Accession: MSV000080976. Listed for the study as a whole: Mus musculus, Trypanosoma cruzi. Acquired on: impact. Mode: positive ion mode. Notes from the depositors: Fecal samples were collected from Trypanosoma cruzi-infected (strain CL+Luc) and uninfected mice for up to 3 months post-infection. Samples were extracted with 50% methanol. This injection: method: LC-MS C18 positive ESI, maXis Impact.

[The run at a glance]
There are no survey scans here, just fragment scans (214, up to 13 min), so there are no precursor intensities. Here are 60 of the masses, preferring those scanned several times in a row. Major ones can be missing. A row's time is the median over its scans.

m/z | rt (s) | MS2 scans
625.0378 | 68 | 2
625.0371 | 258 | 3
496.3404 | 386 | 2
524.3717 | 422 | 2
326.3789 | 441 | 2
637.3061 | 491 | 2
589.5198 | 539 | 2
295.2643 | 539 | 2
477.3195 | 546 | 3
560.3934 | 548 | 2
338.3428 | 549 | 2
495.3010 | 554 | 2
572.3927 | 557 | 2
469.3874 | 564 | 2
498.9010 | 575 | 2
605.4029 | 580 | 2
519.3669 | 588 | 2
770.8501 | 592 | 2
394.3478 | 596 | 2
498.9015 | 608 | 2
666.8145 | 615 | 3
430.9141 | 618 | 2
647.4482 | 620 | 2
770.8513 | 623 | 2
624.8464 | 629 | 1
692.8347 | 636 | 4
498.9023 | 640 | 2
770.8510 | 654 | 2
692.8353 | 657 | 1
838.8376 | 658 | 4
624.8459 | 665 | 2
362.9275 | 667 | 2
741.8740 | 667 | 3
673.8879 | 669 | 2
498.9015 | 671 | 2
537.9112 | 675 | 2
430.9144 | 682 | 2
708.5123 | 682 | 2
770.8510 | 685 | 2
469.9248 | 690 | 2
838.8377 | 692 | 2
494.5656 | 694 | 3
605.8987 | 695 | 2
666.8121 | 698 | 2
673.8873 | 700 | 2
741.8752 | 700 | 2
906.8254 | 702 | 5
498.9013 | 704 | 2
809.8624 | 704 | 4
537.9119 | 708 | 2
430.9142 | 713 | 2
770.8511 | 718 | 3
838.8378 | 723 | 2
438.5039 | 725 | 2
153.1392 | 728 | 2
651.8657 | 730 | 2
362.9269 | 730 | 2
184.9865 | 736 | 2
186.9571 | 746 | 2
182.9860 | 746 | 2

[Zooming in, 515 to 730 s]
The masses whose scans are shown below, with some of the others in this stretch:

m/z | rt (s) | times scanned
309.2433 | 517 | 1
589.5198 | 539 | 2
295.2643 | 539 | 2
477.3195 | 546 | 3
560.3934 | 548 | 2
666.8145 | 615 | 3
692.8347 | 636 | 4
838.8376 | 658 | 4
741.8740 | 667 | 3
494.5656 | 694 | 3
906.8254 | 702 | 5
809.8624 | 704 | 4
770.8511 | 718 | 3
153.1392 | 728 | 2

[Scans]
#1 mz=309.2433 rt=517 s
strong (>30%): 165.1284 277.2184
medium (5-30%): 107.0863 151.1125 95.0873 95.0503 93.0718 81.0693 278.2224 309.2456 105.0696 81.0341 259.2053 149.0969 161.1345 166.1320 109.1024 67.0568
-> The ion is C19H33O3+.
Peaks:
m/z 309.2456 C19H33O3+ (precursor)
m/z 277.2184 C18H29O2+ (CH4O lost)
m/z 259.2053 C18H27O+
m/z 165.1284 C11H17O+ (C8H16O2 lost)
m/z 161.1345 C12H17+ (C7H16O3 lost)
m/z 151.1125 C10H15O+ (C9H18O2 lost)
m/z 149.0969 C10H13O+ (C9H20O2 lost)
m/z 109.1024 C8H13+
m/z 107.0863 C8H11+
m/z 105.0696 C8H9+
m/z 95.0873 C7H11+
m/z 95.0503 C6H7O+
m/z 93.0718 C7H9+
m/z 81.0693 C6H9+
m/z 81.0341 C5H5O+

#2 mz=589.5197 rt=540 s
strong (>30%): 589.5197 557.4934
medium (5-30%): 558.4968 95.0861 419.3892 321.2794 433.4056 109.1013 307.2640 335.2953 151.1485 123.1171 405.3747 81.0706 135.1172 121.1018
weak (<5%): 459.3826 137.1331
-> The ion is C38H69O4+. Class: Fatty Acyls.
Peaks:
m/z 589.5197 C38H69O4+ (precursor)
m/z 557.4934 C37H65O3+ (CH4O lost)
m/z 459.3826 C30H51O3+ (C8H18O lost)
m/z 433.4056 C29H53O2+ (C9H16O2 lost)
m/z 419.3892 C28H51O2+ (C10H18O2 lost)
m/z 405.3747 C27H49O2+ (C11H20O2 lost)
m/z 335.2953 C22H39O2+
m/z 321.2794 C21H37O2+
m/z 307.2640 C20H35O2+
m/z 151.1485 C11H19+
m/z 137.1331 C10H17+
m/z 135.1172 C10H15+
m/z 123.1171 C9H15+
m/z 121.1018 C9H13+
m/z 109.1013 C8H13+
m/z 95.0861 C7H11+
m/z 81.0706 C6H9+

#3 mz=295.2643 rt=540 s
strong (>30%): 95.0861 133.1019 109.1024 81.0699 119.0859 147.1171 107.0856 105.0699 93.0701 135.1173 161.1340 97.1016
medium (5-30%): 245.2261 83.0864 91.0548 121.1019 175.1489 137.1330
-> Probably FA 18:2 methyl ester, C19H34O2, as [M+H]+.
Peaks:
m/z 245.2261 C18H29+
m/z 161.1340 C12H17+
m/z 147.1171 C11H15+
m/z 137.1330 C10H17+ (C9H18O2 lost)
m/z 135.1173 C10H15+ (C9H20O2 lost)
m/z 133.1019 C10H13+
m/z 121.1019 C9H13+ (C10H22O2 lost)
m/z 119.0859 C9H11+
m/z 109.1024 C8H13+ (C11H22O2 lost)
m/z 107.0856 C8H11+ (C11H24O2 lost)
m/z 105.0699 C8H9+
m/z 97.1016 C7H13+ (C12H22O2 lost)
m/z 95.0861 C7H11+
m/z 93.0701 C7H9+
m/z 91.0548 C7H7+
m/z 83.0864 C6H11+
m/z 81.0699 C6H9+

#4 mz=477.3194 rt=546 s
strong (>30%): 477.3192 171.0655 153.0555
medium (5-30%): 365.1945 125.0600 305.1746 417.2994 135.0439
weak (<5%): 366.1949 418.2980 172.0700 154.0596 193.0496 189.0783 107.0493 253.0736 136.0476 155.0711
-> C26H46NaO6+; most likely C26H46O6 as [M+Na]+. No structure assigned.
Chance of each structure for C26H46O6 [M+Na]+:
CCCCC(CC)COC(=O)C1CCC(OC(C)=O)CC1C(=O)OCC(CC)CCCC (in silico) (0.06)
CCCCC(CC)COC(=O)C1CC(OC(C)=O)CC(C(=O)OCC(CC)CCCC)C1 (in silico) (0.04)
other (0.90)
Peaks:
m/z 477.3192 C26H46NaO6+ (precursor)
m/z 417.2994 C24H42NaO4+ (C2H4O2 lost)
m/z 365.1945 C18H30NaO6+ (C8H16 lost)
m/z 305.1746 C16H26NaO4+ (C10H20O2 lost)
m/z 189.0783 C8H13O5+
m/z 171.0655 C8H11O4+
m/z 153.0555 C8H9O3+
m/z 125.0600 C7H9O2+

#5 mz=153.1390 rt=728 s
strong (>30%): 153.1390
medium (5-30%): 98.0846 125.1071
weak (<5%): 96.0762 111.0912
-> The ion is C9H17N2+. Class: Azepanes.
Peaks:
m/z 153.1390 C9H17N2+ (precursor)
m/z 125.1071 C7H13N2+ (C2H4 lost)
m/z 111.0912 C6H11N2+ (C3H6 lost)

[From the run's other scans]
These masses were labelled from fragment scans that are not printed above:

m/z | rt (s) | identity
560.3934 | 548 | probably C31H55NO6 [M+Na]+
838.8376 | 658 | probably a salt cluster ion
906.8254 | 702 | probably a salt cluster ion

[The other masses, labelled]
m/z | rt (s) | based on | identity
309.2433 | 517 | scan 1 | C19H33O3+
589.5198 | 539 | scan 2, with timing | probably [2M+H]+ of the molecule that gives 295.2643 (likely FA 18:2 methyl ester)
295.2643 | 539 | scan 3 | likely FA 18:2 methyl ester, C19H34O2 [M+H]+
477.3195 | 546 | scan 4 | probably C26H46O6 [M+Na]+
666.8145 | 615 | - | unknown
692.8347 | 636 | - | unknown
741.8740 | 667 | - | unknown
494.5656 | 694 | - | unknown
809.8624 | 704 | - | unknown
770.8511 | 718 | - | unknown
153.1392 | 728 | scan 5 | C9H17N2+

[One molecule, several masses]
- At 539 s, 2 masses probably come from one molecule, likely FA 18:2 methyl ester (C19H34O2): 295.2643 [M+H]+ and 589.5198 [2M+H]+.